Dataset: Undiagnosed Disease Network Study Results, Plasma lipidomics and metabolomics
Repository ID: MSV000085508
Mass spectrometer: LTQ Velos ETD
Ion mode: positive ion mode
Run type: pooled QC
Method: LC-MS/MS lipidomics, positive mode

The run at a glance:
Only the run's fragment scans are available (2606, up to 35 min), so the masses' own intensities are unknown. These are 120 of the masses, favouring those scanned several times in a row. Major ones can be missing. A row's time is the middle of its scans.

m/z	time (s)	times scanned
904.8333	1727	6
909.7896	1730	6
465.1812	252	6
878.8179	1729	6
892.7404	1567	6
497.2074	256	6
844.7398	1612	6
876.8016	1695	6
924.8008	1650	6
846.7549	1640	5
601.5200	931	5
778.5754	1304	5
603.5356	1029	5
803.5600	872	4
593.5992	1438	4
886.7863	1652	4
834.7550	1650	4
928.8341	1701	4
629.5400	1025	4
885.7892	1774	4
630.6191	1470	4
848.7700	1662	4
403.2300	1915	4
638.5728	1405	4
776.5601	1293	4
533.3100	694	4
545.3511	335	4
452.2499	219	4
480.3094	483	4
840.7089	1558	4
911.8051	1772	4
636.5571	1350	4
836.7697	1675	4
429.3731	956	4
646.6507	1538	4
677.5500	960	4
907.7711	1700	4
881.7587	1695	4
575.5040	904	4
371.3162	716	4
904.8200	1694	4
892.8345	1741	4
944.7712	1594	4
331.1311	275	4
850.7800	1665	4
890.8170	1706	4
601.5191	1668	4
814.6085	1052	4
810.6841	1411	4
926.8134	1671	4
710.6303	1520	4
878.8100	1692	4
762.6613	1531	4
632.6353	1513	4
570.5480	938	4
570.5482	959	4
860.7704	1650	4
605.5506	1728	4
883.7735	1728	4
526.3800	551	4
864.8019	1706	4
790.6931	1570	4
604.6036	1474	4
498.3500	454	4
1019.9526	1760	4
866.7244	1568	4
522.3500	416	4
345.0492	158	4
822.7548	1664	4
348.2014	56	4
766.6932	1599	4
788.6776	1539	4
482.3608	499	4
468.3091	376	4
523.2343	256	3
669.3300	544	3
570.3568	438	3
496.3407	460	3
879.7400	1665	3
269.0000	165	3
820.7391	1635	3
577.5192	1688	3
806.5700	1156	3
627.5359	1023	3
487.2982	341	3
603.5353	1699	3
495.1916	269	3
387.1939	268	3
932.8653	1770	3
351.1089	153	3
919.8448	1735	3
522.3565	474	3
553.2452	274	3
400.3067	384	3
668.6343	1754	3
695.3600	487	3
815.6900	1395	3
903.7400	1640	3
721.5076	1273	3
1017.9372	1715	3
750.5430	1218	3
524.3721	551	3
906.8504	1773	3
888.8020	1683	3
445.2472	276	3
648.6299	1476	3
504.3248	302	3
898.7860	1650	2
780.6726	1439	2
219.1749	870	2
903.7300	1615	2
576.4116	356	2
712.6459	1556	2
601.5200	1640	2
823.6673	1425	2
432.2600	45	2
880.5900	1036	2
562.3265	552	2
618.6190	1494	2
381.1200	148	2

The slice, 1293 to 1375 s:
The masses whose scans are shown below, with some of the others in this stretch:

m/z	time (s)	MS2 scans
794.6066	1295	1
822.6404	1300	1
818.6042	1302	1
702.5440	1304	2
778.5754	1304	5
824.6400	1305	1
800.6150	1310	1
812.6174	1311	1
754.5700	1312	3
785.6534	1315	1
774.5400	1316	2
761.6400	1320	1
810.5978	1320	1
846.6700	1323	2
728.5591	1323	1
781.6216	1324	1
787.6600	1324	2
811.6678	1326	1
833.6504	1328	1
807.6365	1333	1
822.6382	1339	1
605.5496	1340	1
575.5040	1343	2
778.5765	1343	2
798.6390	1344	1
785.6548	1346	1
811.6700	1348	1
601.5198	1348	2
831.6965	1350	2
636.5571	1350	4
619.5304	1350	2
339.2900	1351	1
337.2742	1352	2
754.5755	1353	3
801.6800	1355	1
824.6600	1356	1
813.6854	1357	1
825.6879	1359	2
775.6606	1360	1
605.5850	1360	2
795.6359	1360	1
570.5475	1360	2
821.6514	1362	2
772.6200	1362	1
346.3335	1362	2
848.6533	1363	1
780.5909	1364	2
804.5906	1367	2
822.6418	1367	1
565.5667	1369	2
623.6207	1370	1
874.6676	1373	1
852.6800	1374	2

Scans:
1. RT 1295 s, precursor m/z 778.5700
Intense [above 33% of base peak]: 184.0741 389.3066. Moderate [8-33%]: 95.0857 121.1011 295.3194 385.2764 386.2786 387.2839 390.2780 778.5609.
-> Small ions: 121.1011 C9H13+, 95.0857 C7H11+.

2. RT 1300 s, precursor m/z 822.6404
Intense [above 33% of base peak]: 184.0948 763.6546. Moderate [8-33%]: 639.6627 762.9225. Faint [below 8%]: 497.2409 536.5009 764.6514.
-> Ion formula probably C48H89NO7P+. A better scan would help confirm this.

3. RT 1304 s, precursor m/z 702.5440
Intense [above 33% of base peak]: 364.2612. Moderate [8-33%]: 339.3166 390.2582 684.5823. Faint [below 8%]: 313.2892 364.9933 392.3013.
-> Ion formula probably C39H77NO7P+.
Fragment ions: 313.2892 = C23H37+; 364.2612 = C18H39NO4P+

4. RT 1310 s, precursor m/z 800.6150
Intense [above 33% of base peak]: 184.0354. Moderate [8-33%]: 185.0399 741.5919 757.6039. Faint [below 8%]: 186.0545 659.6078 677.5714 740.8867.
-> Ion formula probably C45H87NO8P+. A better scan would help confirm this.

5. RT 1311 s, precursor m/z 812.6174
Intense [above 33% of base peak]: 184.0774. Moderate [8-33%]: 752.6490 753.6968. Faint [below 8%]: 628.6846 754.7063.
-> Ion formula probably C46H87NO8P+. A better scan would help confirm this.

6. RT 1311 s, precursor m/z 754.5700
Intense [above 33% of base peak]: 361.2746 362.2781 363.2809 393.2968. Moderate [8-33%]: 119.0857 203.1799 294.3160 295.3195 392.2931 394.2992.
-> Small ions: 119.0857 C9H11+.

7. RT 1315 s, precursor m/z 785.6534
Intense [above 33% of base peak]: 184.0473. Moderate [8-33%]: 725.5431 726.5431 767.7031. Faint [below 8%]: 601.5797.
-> Ion formula probably C45H90N2O6P+.

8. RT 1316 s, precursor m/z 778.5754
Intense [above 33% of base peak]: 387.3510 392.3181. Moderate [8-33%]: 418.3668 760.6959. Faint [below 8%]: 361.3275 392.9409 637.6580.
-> Ion formula probably C45H81NO7P+. A better scan would help confirm this.
Fragment ions: 387.3510 = C26H45NO+•; 392.3181 = C24H42NO3+

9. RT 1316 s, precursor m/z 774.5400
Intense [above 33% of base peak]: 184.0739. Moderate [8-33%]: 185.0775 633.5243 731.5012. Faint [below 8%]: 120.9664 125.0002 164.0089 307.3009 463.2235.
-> Ion formula probably C45H77NO7P+. A better scan would help confirm this.
Fragment ions: 184.0739 = C5H15NO4P+; 463.2235 = C25H36O6P+; 731.5012 = C43H72O7P+

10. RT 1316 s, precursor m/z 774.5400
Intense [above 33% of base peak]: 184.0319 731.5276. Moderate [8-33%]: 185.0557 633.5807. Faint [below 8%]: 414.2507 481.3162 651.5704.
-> Ion formula probably C45H77NO7P+.
Fragment ions: 651.5704 = C44H75O3+; 731.5276 = C43H74NO6P+•

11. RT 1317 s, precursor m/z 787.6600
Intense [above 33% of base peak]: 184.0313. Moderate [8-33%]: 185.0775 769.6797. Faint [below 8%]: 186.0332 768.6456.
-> A weak lead: SM 40:2;O2, C45H89N2O6P, [M+H]+. What was isolated is the M+2 isotope of that ion.

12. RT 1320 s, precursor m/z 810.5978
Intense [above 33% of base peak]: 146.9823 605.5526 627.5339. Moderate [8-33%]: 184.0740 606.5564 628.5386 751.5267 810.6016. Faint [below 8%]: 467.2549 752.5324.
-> Ion formula C44H86NNaO8P+; adduct and structure open. A better scan would help confirm this.
Fragment ions: 146.9823 = C2H5NaO4P+; 467.2549 = C23H41NaO6P+; 605.5526 = C39H73O4+; 751.5267 = C41H77NaO8P+; 810.6016 = C44H86NNaO8P+ precursor

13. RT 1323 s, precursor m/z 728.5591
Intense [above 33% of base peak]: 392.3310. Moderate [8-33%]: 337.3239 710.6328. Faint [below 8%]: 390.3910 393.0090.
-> Ion formula probably C41H79NO7P+.

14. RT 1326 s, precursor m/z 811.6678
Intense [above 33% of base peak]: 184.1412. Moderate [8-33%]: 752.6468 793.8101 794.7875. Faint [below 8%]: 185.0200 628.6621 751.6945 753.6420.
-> Ion formula probably C47H92N2O6P+. A better scan would help confirm this. Some main peaks are unassigned, so the spectrum may be mixed.

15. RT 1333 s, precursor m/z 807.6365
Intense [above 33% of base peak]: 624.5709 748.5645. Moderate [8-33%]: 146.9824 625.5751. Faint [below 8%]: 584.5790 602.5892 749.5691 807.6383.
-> A weak lead: SM 40:2;O2, C45H89N2O6P, [M+Na]+.
Fragment ions: 146.9824 = C2H5NaO4P+; 748.5645 = C42H80NNaO6P+; 807.6383 = C45H89N2NaO6P+ precursor

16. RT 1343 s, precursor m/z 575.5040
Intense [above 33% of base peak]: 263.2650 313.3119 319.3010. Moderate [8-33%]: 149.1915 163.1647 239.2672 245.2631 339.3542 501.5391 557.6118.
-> Ion formula probably C37H67O4+.
Fragment ions: 313.3119 = C20H41O2+; 319.3010 = C22H39O+

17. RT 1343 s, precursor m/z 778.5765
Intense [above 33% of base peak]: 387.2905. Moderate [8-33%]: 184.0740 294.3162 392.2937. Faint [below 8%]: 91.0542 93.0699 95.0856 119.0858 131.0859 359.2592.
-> Ion formula C45H81NO7P+; adduct and structure open. Class: Glycerophospholipids.
Fragment ions: 91.0542 = C7H7+; 93.0699 = C7H9+; 95.0856 = C7H11+; 119.0858 = C9H11+; 131.0859 = C10H11+; 184.0740 = C5H15NO4P+; 294.3162 = C20H40N+; 359.2592 = C23H35O3+; 387.2905 = C25H39O3+

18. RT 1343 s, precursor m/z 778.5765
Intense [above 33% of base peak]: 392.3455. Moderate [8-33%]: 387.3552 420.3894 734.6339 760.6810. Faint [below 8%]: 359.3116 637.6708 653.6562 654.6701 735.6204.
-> Ion formula C45H81NO7P+; adduct and structure open. Class: Glycerophospholipids. A better scan would help confirm this.

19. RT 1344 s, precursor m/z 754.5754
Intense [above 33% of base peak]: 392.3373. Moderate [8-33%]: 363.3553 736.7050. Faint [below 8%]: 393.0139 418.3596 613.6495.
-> Ion formula C43H81NO7P+; adduct and structure open. A better scan would help confirm this.

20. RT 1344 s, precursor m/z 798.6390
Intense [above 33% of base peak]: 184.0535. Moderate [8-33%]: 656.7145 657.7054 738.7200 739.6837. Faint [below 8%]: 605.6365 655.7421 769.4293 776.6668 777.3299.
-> [M+H]+ of PC O-38:3, C46H88NO7P. A better scan would help confirm this.

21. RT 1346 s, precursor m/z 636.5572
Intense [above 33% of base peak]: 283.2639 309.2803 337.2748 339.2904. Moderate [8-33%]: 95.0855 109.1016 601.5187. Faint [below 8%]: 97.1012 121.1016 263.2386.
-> Fragments are those of a diacylglycerol. Mass fits DG 18:1_18:2, C39H70O5, as [M+NH4]+.
Fragment ions: 95.0855 = C7H11+; 97.1012 = C7H13+; 109.1016 = C8H13+; 121.1016 = C9H13+; 263.2386 = C18H31O+; 283.2639 = C18H35O2+; 309.2803 = C20H37O2+; 337.2748 = C21H37O3+; 339.2904 = C21H39O3+; 601.5187 = C39H69O4+

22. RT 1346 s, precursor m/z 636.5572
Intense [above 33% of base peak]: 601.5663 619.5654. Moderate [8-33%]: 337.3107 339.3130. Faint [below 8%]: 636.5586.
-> Likely inorganic or metal-containing ion.

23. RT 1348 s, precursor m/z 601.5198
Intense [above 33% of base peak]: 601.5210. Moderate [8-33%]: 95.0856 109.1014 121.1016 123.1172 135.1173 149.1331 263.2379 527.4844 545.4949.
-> Elutes with scan 21, and together they fit one molecule, C39H70O5, as [M+NH4]+ there and [M+H-H2O]+ here. The ion is then C39H69O4+.
Fragment ions: 95.0856 = C7H11+; 109.1014 = C8H13+; 121.1016 = C9H13+; 123.1172 = C9H15+; 135.1173 = C10H15+; 149.1331 = C11H17+; 263.2379 = C18H31O+; 527.4844 = C36H63O2+; 545.4949 = C36H65O3+; 601.5210 = C39H69O4+ precursor

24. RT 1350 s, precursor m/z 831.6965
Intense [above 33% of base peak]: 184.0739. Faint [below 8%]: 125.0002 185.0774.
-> Ion C47H96N2O7P+, likely [M+H]+ of C47H95N2O7P; structure open.
Fragment ions: 125.0002 = C2H6O4P+; 184.0739 = C5H15NO4P+

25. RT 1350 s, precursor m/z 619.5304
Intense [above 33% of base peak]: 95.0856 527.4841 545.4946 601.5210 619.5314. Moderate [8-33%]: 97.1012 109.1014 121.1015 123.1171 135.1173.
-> Comes out with scan 21, and the two masses fit one molecule, C39H70O5, as [M+NH4]+ there and [M+H]+ here. The ion is then C39H71O5+.
Fragment ions: 95.0856 = C7H11+; 97.1012 = C7H13+; 109.1014 = C8H13+; 121.1015 = C9H13+; 123.1171 = C9H15+; 135.1173 = C10H15+; 527.4841 = C36H63O2+; 545.4946 = C36H65O3+; 601.5210 = C39H69O4+; 619.5314 = C39H71O5+ precursor

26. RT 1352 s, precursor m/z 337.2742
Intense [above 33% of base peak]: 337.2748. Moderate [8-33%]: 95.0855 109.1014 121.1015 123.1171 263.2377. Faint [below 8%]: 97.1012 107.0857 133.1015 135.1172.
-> Ion formula C21H37O3+; adduct and structure open.
Fragment ions: 95.0855 = C7H11+; 97.1012 = C7H13+; 107.0857 = C8H11+; 109.1014 = C8H13+; 121.1015 = C9H13+; 123.1171 = C9H15+; 133.1015 = C10H13+; 135.1172 = C10H15+; 263.2377 = C18H31O+; 337.2748 = C21H37O3+ precursor

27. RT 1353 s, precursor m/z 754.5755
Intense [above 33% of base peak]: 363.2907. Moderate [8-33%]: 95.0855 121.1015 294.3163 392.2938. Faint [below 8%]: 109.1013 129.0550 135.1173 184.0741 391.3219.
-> Ion formula C43H81NO7P+; adduct and structure open. Class: Glycerophospholipids.
Fragment ions: 95.0855 = C7H11+; 109.1013 = C8H13+; 121.1015 = C9H13+; 129.0550 = C6H9O3+; 135.1173 = C10H15+; 184.0741 = C5H15NO4P+; 294.3163 = C20H40N+; 363.2907 = C23H39O3+; 391.3219 = C25H43O3+

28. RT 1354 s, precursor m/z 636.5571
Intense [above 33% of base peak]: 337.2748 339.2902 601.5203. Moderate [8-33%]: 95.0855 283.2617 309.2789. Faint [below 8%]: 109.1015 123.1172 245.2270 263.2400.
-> diacylglycerol; DG 18:1_18:2; C39H70O5; [M+NH4]+. Chain lengths come from the fragments; sn-positions and double-bond positions are open.
Fragment ions: 95.0855 = C7H11+; 109.1015 = C8H13+; 123.1172 = C9H15+; 245.2270 = C18H29+; 309.2789 = C20H37O2+; 337.2748 = C21H37O3+; 339.2902 = C21H39O3+; 601.5203 = C39H69O4+

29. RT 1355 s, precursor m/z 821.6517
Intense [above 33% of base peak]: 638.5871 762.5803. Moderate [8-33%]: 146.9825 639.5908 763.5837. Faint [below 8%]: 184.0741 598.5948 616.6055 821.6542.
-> Ion C46H91N2NaO6P+, likely [M+Na]+ of C46H91N2O6P; structure open. Class: Sphingolipids.
Fragment ions: 146.9825 = C2H5NaO4P+; 762.5803 = C43H82NNaO6P+; 821.6542 = C46H91N2NaO6P+ precursor

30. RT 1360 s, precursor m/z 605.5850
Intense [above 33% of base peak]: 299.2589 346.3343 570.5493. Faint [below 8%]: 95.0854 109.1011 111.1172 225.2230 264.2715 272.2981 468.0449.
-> Likely inorganic or metal-containing ion. A better scan would help confirm this.

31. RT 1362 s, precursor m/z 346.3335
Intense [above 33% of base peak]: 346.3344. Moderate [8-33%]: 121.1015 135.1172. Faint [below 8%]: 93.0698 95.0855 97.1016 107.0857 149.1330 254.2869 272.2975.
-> Small ions: 135.1172 C10H15+, 121.1015 C9H13+, 107.0857 C8H11+, 97.1016 C7H13+, 95.0855 C7H11+, 93.0698 C7H9+. Ranked ion formulas (unconfirmed): C20H44NO3+, score 0.22.

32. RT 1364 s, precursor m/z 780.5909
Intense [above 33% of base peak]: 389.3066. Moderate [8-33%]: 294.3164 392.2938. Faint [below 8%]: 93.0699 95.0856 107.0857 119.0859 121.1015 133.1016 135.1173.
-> Ion formula C45H83NO7P+; adduct and structure open. Class: Glycerophospholipids.
Fragment ions: 95.0856 = C7H11+; 121.1015 = C9H13+; 294.3164 = C20H40N+; 389.3066 = C25H41O3+

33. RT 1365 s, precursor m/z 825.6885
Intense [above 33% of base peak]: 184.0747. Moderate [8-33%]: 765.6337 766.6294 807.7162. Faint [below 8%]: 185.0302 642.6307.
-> Level 4: C48H94N2O6P+.
Fragment ions: 184.0747 = C5H15NO4P+

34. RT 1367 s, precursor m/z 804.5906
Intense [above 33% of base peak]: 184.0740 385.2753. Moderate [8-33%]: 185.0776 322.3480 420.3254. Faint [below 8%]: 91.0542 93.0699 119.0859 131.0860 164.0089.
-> Ion formula C47H83NO7P+; adduct and structure open. Class: Glycerophospholipids.
Fragment ions: 91.0542 = C7H7+; 93.0699 = C7H9+; 119.0859 = C9H11+; 131.0860 = C10H11+; 184.0740 = C5H15NO4P+; 322.3480 = C22H44N+; 385.2753 = C25H37O3+

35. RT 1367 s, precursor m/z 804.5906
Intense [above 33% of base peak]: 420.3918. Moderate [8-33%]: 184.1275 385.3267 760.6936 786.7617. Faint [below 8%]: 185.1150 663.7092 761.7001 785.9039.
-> Ion formula C47H83NO7P+; adduct and structure open. A better scan would help confirm this.

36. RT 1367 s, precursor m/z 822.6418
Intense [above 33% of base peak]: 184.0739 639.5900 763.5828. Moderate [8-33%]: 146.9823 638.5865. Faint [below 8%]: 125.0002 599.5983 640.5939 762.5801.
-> A weak lead: PC O-40:5, C48H88NO7P, [M+H]+.
Fragment ions: 184.0739 = C5H15NO4P+; 638.5865 = C43H76NO2+; 639.5900 = C47H75+; 762.5801 = C45H81NO6P+

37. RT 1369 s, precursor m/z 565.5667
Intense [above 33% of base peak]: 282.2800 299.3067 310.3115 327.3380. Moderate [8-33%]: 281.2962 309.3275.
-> [M+H]+ of C36H72N2O2; probably N-[2-(hexadecanoylamino)ethyl]octadecanamide, CCCCCCCCCCCCCCCCCC(=O)NCCNC(=O)CCCCCCCCCCCCCCC or a near isomer. Class: Fatty Acyls.
Fragment ions: 281.2962 = C18H37N2+; 282.2800 = C18H36NO+; 299.3067 = C18H39N2O+; 309.3275 = C20H41N2+; 310.3115 = C20H40NO+; 327.3380 = C20H43N2O+

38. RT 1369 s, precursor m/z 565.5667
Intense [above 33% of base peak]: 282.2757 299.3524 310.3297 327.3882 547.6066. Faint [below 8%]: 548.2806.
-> Ion formula C36H73N2O2+; adduct and structure open. A better scan would help confirm this. Some main peaks are unassigned, so the spectrum may be mixed.

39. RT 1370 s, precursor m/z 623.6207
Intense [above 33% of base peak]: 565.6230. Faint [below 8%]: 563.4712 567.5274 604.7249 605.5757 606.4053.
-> Likely inorganic or metal-containing ion. A better scan would help confirm this.

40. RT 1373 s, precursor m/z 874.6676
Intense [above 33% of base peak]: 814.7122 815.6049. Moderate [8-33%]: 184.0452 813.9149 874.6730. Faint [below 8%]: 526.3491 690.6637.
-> Ion formula probably C52H93NO7P+. A better scan would help confirm this. Some main peaks are unassigned, so the spectrum may be mixed.

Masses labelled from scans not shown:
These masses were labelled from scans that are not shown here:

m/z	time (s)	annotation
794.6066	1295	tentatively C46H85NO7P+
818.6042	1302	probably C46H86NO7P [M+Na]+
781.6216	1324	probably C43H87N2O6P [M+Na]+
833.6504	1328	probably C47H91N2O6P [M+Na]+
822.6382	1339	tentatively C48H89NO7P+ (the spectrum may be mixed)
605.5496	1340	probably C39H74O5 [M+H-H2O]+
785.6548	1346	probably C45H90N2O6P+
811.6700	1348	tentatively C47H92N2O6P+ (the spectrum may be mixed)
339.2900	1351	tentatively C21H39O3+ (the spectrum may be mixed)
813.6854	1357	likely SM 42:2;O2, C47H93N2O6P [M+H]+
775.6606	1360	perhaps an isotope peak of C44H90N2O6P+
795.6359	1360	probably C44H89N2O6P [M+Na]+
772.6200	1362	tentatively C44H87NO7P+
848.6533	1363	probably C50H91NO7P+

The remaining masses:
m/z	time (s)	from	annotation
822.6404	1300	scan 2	tentatively C48H89NO7P+
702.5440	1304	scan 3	tentatively C39H77NO7P+
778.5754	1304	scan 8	tentatively C45H81NO7P+
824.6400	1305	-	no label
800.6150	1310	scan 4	tentatively C45H87NO8P+
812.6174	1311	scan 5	tentatively C46H87NO8P+
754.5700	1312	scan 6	no label
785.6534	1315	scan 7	tentatively C45H90N2O6P+
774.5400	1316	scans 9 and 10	tentatively C45H77NO7P+
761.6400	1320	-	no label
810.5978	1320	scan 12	probably C44H86NNaO8P+
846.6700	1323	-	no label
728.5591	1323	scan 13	tentatively C41H79NO7P+
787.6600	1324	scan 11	perhaps an isotope peak of C45H90N2O6P+
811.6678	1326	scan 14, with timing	probably [M+H]+ of the molecule that gives 833.6504 (C47H91N2O6P)
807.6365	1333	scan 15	tentatively SM 40:2;O2, C45H89N2O6P [M+Na]+
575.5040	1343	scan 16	tentatively C37H67O4+
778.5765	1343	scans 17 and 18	C45H81NO7P+
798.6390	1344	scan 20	likely PC O-38:3, C46H88NO7P [M+H]+
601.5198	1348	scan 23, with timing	probably [M+H-H2O]+ of the molecule that gives 636.5571 (DG 18:1_18:2)
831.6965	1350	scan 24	probably C47H95N2O7P [M+H]+
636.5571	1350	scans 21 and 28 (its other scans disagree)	DG 18:1_18:2, C39H70O5 [M+NH4]+
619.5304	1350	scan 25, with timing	probably [M+H]+ of the molecule that gives 636.5571 (DG 18:1_18:2)
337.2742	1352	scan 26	C21H37O3+
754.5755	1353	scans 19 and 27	probably C43H81NO7P+
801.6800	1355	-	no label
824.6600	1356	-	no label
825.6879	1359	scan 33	C48H94N2O6P+
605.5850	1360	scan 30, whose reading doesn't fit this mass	no label
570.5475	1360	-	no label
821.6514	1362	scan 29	probably C46H91N2O6P [M+Na]+
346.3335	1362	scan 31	no label
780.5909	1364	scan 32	C45H83NO7P+
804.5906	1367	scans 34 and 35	C47H83NO7P+
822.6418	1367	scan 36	tentatively PC O-40:5, C48H88NO7P [M+H]+
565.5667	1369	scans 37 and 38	likely N-[2-(hexadecanoylamino)ethyl]octadecanamide or an isomer, C36H72N2O2 [M+H]+, usually a lab contaminant
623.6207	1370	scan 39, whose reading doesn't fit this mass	no label
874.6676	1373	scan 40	tentatively C52H93NO7P+ (the spectrum may be mixed)
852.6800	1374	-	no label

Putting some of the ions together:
- At 1328 s, 2 masses probably come from one molecule, C47H91N2O6P: 833.6504 [M+Na]+ and 811.6678 [M+H]+.
- At 1350 s, 3 masses probably come from one molecule, DG 18:1_18:2 (C39H70O5): 636.5571 [M+NH4]+, 619.5304 [M+H]+ and 601.5198 [M+H-H2O]+.